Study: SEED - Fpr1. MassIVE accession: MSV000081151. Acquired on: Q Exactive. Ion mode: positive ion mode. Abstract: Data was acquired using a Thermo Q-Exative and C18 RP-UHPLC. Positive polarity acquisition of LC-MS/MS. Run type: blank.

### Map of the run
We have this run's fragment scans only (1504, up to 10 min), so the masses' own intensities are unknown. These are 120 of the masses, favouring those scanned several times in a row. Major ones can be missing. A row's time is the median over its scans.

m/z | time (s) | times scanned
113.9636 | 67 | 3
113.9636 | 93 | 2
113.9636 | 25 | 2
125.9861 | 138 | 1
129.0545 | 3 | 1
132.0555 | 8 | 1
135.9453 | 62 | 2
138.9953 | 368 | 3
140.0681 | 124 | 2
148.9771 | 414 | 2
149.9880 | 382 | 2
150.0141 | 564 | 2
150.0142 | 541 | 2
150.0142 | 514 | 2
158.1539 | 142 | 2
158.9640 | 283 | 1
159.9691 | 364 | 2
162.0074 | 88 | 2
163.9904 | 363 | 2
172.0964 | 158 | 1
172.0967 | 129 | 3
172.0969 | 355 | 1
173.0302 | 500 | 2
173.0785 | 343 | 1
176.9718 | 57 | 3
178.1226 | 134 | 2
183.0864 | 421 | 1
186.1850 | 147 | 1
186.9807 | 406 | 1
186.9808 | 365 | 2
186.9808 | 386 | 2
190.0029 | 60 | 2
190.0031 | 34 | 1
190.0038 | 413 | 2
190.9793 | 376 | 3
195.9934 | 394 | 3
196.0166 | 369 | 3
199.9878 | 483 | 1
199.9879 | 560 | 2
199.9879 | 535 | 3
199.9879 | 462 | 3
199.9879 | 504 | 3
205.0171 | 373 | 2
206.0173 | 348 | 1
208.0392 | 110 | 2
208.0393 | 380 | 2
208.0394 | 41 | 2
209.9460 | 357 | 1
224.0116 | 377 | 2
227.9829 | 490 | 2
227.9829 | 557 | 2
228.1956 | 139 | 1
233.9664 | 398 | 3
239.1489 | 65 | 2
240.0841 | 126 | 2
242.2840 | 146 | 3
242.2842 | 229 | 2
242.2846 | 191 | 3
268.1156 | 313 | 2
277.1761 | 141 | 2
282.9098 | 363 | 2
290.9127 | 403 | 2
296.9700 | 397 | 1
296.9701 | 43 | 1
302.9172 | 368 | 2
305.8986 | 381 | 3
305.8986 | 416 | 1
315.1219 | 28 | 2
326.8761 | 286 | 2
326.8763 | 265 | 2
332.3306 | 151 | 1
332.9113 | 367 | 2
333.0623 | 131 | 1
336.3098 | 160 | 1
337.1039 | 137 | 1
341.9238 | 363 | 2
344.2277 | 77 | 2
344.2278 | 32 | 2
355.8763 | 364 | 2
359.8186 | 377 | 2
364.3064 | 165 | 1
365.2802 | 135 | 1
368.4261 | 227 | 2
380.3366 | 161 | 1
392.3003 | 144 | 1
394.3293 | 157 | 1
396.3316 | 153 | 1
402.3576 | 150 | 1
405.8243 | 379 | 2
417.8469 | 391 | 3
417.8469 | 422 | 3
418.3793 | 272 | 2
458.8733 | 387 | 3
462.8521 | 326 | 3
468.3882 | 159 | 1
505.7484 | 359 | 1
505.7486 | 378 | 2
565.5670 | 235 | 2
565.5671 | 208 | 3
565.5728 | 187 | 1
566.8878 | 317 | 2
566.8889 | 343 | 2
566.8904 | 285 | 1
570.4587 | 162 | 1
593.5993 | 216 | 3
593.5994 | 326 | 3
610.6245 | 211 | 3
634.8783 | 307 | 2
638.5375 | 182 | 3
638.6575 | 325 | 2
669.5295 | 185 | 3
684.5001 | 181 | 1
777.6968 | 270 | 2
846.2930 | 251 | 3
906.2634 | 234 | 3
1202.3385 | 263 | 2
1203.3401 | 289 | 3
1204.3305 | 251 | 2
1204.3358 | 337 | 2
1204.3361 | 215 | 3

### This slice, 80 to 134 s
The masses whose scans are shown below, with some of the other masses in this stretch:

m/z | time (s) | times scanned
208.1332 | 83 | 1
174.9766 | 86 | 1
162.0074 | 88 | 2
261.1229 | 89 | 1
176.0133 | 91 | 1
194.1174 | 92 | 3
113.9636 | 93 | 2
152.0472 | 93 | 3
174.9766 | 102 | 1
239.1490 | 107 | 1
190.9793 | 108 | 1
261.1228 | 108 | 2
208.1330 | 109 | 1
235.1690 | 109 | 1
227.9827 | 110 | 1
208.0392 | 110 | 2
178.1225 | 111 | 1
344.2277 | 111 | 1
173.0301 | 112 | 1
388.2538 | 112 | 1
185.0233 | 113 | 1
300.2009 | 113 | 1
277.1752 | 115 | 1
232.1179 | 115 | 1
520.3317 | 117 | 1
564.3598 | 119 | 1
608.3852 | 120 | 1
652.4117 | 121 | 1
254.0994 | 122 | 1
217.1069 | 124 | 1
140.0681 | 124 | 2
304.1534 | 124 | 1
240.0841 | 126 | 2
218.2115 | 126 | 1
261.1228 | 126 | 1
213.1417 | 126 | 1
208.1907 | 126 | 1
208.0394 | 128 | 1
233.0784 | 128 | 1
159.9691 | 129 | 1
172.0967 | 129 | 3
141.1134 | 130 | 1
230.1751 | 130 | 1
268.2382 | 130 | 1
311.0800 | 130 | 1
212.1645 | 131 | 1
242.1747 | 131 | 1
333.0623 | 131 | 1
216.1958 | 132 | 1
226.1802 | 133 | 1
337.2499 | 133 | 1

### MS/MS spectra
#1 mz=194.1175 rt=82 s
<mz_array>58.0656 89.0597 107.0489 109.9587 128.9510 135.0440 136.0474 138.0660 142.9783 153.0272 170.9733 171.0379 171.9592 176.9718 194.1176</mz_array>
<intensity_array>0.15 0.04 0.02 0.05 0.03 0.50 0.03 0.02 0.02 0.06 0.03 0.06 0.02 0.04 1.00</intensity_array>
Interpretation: Ion C11H16NO2+, likely [M+H]+ of C11H15NO2; structure open. A better scan would help confirm this. Estimated probability 0.89.
Possible structures for C11H15NO2 [M+H]+ (probability): Butyl 4-aminobenzoate, CCCCOC(=O)c1ccc(N)cc1, p=10%; not listed, p=90%

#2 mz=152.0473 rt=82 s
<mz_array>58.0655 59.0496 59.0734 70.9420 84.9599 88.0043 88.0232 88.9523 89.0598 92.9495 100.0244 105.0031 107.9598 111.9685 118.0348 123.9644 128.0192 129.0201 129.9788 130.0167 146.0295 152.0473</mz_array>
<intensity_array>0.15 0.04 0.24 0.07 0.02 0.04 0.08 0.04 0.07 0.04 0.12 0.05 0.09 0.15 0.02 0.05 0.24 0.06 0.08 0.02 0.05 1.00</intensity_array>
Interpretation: Unassigned.

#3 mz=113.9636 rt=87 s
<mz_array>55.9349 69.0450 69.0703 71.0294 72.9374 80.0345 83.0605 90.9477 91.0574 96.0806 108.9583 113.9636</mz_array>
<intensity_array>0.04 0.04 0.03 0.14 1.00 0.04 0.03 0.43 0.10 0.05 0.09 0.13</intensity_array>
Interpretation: Likely iron adduct ion: FeC2H4NO+. Estimated probability 0.97.

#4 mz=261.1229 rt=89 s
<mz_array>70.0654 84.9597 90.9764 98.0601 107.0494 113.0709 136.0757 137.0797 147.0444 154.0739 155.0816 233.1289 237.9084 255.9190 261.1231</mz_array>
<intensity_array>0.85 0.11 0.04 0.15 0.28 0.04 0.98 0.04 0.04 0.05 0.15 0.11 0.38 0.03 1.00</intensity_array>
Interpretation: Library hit: cyclo(tyrosyl-prolyl); C14H16N2O3; [M+H]+; N1C(=O)C2CCCN2C(=O)C1Cc1ccc(O)cc1.

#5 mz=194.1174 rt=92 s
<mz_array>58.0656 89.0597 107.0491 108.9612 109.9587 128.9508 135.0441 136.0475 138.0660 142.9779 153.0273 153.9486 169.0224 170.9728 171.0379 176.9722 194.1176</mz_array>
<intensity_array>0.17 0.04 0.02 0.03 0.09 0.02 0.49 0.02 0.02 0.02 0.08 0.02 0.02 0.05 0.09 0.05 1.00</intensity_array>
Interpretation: Ion C11H16NO2+, likely [M+H]+ of C11H15NO2; structure open. Estimated probability 0.96.
Possible structures for C11H15NO2 [M+H]+ (probability): Butyl 4-aminobenzoate, CCCCOC(=O)c1ccc(N)cc1, p=11%; not listed, p=89%

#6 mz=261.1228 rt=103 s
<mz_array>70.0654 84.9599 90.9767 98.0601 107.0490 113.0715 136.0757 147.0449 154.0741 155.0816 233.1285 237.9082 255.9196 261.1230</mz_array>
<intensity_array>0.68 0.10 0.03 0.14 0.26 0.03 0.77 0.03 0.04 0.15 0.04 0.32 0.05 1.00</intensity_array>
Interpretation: Putatively cyclo(tyrosyl-prolyl) (C14H16N2O3, [M+H]+): O=C1NC(Cc2ccc(O)cc2)C(=O)N2CCCC12

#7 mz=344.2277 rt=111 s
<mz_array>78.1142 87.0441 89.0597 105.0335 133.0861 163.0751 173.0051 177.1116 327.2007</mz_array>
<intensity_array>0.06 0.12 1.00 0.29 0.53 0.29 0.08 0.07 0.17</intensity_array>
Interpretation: [M+NH4]+ of C14H30O8: heptaethylene glycol, OCCOCCOCCOCCOCCOCCOCCO, or an isomer much like it. Estimated probability 0.96. Class: Organooxygen compounds.
Possible structures for C14H30O8 [M+NH4]+ (probability): heptaethylene glycol, OCCOCCOCCOCCOCCOCCOCCO, p=43%; not listed, p=57%

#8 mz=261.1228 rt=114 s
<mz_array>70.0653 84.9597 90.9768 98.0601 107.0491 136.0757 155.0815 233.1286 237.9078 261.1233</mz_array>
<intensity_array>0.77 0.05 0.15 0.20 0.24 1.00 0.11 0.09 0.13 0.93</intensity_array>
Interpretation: [M+H]+ of cyclo(tyrosyl-prolyl) (C14H16N2O3); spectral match. O=C1NC(Cc2ccc(O)cc2)C(=O)N2CCCC12. Belongs to Organic acids and derivatives / Carboxylic acids and derivatives.

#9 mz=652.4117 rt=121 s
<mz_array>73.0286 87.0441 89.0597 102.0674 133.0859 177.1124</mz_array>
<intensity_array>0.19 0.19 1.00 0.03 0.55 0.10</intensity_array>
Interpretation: [M+NH4]+ of C28H58O15, probably HO-PEG14-OH, OCCOCCOCCOCCOCCOCCOCCOCCOCCOCCOCCOCCOCCOCCO. Estimated probability 0.84. Class: Organooxygen compounds.
Possible structures for C28H58O15 [M+NH4]+ (probability): HO-PEG14-OH, OCCOCCOCCOCCOCCOCCOCCOCCOCCOCCOCCOCCOCCOCCO, p=84%; not listed, p=16%

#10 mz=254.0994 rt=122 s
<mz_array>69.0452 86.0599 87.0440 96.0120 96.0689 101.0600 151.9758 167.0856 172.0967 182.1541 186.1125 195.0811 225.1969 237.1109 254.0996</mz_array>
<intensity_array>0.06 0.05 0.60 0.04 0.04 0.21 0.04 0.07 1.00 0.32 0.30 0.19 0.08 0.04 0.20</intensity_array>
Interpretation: [M+Na]+ of C10H17NO5; best candidate, uncertain: 2-[acetyl(2-acetyloxyethyl)amino]ethyl acetate, CC(=O)OCCN(CCOC(C)=O)C(C)=O. Estimated probability 0.61.
Possible structures for C10H17NO5 [M+Na]+ (probability): 2-[acetyl(2-acetyloxyethyl)amino]ethyl acetate, CC(=O)OCCN(CCOC(C)=O)C(C)=O, p=61%; not listed, p=39%

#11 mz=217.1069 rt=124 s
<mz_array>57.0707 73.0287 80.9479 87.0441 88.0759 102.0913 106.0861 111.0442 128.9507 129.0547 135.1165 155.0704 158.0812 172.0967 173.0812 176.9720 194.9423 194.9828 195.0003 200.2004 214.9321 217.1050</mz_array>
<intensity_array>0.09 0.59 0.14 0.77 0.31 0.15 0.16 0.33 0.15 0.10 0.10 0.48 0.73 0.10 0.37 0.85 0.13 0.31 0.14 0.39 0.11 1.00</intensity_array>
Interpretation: Best ion formula, uncertain: C9H14N4NaO+. This spectrum alone may not be enough to confirm it.

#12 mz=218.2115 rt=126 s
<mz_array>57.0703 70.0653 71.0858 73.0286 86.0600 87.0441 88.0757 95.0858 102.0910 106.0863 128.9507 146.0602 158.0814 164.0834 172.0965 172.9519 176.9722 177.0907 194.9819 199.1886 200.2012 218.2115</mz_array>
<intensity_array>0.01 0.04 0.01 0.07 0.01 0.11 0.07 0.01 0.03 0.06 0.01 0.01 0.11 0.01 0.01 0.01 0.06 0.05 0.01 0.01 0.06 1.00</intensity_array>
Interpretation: Composition C12H28NO2+; not identified further. Estimated probability 0.99.

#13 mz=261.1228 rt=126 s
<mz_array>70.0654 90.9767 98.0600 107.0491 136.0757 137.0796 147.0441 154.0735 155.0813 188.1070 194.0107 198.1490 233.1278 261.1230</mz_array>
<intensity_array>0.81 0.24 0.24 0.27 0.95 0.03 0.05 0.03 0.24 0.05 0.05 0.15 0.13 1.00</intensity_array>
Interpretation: [M+H]+, C14H16N2O3, O=C1NC(Cc2ccc(O)cc2)C(=O)N2CCCC12, cyclo(tyrosyl-prolyl) [level 2]

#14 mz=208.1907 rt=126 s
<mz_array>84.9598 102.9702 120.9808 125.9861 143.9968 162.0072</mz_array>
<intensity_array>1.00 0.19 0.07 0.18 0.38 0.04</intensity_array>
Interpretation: Best ion formula, uncertain: C10H26NO3+. This spectrum alone may not be enough to confirm it. Some main peaks are unassigned, so the spectrum may be mixed.

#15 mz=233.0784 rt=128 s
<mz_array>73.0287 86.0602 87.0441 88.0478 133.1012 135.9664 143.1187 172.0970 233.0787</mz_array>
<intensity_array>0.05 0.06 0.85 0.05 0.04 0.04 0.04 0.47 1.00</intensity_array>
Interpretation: Unknown.

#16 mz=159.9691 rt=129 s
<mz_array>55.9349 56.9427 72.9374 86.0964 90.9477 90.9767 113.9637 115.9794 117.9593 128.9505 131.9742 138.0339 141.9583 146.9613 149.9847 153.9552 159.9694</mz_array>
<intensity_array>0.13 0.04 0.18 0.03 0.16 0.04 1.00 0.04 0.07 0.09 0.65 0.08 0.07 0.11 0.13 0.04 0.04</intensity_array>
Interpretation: Reads as inorganic or metal-containing ion. Estimated probability 0.80.

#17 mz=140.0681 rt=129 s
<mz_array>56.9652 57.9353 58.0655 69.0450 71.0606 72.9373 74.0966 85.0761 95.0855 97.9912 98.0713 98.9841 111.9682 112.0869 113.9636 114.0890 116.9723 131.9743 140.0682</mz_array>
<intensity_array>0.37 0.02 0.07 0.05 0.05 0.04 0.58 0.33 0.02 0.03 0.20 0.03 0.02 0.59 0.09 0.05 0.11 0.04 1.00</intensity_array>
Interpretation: No annotation.

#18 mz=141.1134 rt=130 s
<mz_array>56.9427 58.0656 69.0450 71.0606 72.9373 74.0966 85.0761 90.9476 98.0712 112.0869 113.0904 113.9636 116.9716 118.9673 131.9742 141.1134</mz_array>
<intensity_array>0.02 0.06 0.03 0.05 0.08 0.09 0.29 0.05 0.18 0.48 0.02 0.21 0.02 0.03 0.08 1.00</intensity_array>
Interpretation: Tentatively 1,3,5,7-tetrazatricyclo[5.1.1.13,5]decane, C1N2CN1CN1CN(C1)C2 or a related isomer (C6H12N4, [M+H]+). Estimated probability 0.51.

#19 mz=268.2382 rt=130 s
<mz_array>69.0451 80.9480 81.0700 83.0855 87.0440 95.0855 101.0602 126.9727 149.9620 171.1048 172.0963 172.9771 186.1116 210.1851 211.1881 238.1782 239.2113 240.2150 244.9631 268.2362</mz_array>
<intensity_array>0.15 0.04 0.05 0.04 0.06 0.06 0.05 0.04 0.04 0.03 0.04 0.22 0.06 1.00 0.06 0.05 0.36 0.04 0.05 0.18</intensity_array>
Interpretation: Candidate ion formulas, none certain: C15H30N3O+, score 0.18.

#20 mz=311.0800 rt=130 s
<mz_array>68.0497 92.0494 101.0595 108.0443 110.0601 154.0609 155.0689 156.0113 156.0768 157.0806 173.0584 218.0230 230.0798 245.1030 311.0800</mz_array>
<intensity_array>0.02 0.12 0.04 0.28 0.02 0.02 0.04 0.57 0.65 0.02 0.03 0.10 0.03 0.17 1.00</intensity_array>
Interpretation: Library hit: Sulfadimethoxine; C12H14N4O4S; [M+H]+; COc1cc(NS(=O)(=O)c2ccc(N)cc2)nc(OC)n1.

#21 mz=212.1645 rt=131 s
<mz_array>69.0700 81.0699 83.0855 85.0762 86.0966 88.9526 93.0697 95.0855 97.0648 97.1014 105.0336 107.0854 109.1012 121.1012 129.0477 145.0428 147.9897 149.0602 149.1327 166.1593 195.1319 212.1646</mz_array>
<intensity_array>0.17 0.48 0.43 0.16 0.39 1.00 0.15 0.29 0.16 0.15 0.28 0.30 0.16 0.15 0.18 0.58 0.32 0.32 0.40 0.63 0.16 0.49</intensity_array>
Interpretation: Best ion formula, uncertain: C12H22NO2+. Estimated probability 0.82.

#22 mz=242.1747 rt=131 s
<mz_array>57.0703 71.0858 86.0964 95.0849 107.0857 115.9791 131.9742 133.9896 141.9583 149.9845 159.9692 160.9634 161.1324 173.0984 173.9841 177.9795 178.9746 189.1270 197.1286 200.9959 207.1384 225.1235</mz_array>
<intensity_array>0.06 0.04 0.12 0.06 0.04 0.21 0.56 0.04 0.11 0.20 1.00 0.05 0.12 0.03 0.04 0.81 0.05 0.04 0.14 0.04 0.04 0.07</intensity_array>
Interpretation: Best ion formula, uncertain: C13H24NO3+. This spectrum alone may not be enough to confirm it. Some main peaks are unassigned, so the spectrum may be mixed.

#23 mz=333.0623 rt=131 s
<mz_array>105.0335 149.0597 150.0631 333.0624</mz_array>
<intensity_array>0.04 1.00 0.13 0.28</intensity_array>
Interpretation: Elutes with scan 20, and together they fit one molecule, C12H14N4O4S, as [M+H]+ there and [M+Na]+ here. [M+Na]+ of C12H14N4O4S, probably Sulfadimethoxine, COc1cc(NS(=O)(=O)c2ccc(N)cc2)nc(OC)n1. Estimated probability 0.74. Class: Benzene and substituted derivatives. This ion alone may not settle the call.

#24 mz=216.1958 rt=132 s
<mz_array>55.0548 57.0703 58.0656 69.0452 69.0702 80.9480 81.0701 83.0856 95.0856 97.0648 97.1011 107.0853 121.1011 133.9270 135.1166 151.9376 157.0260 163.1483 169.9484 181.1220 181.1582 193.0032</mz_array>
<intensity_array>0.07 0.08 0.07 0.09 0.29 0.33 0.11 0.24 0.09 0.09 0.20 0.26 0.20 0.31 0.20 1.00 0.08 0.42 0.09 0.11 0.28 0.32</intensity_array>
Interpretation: Composition C12H26NO2+; not identified further. Estimated probability 1.00.

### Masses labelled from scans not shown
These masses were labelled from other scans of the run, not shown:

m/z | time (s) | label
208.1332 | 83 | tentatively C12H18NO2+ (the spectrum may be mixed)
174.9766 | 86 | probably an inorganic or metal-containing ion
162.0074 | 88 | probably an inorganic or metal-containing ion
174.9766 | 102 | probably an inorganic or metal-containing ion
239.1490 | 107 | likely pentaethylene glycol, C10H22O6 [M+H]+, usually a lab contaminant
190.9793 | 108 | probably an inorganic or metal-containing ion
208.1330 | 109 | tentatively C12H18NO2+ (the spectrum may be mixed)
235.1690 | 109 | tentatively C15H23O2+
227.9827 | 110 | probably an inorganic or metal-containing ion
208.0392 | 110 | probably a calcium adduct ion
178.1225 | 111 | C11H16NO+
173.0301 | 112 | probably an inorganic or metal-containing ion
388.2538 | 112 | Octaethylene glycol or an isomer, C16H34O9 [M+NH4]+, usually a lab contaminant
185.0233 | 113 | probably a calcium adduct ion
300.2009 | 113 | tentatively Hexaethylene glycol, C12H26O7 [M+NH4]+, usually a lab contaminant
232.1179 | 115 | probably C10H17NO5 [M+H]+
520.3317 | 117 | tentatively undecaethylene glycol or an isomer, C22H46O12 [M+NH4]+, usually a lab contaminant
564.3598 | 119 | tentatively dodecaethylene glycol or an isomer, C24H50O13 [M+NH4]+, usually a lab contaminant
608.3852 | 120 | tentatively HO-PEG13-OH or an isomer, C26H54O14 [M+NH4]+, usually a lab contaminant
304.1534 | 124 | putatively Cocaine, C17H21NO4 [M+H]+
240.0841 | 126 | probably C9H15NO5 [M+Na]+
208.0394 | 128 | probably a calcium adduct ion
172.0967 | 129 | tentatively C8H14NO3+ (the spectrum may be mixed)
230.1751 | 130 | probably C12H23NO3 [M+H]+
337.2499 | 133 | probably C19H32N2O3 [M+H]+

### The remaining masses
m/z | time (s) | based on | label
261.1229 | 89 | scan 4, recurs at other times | putatively cyclo(tyrosyl-prolyl), C14H16N2O3 [M+H]+ (perhaps background, or a peak's tail)
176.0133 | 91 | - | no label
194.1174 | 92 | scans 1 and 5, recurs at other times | probably C11H15NO2 [M+H]+ (perhaps background, or a peak's tail)
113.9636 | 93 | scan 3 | probably an iron adduct ion
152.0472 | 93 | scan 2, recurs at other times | no label (perhaps background, or a peak's tail)
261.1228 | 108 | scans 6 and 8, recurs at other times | putatively cyclo(tyrosyl-prolyl), C14H16N2O3 [M+H]+ (perhaps background, or a peak's tail)
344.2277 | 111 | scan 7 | heptaethylene glycol or an isomer, C14H30O8 [M+NH4]+, usually a lab contaminant
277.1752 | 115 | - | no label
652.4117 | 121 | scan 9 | likely HO-PEG14-OH, C28H58O15 [M+NH4]+, usually a lab contaminant
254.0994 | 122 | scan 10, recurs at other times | tentatively 2-[acetyl(2-acetyloxyethyl)amino]ethyl acetate, C10H17NO5 [M+Na]+, usually a lab contaminant (perhaps background, or a peak's tail)
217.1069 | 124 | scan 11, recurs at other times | tentatively C9H14N4NaO+ (perhaps background, or a peak's tail)
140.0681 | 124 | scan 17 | no label
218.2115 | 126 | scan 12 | C12H28NO2+
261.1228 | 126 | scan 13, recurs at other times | putatively cyclo(tyrosyl-prolyl), C14H16N2O3 [M+H]+ (perhaps background, or a peak's tail)
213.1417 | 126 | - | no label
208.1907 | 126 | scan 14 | tentatively C10H26NO3+ (the spectrum may be mixed)
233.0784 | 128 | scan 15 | no label
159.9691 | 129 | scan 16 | probably an inorganic or metal-containing ion
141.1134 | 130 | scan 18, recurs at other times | tentatively 1,3,5,7-tetrazatricyclo[5.1.1.13,5]decane or an isomer, C6H12N4 [M+H]+, usually a lab contaminant (perhaps background, or a peak's tail)
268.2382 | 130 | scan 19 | no label
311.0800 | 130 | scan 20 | putatively Sulfadimethoxine, C12H14N4O4S [M+H]+, often an added standard
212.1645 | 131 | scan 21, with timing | probably [M+H-H2O]+ of the molecule that gives 230.1751 (C12H23NO3)
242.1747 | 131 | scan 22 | tentatively C13H24NO3+ (the spectrum may be mixed)
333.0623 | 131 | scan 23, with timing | probably [M+Na]+ of the molecule that gives 311.0800 (putatively Sulfadimethoxine), often an added standard
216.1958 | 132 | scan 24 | C12H26NO2+
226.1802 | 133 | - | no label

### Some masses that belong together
- At 130 s, 2 masses probably come from one molecule, C12H23NO3: 230.1751 [M+H]+ and 212.1645 [M+H-H2O]+.
- At 130 s, 2 masses probably come from one molecule, putatively Sulfadimethoxine (C12H14N4O4S), often an added standard: 311.0800 [M+H]+ and 333.0623 [M+Na]+.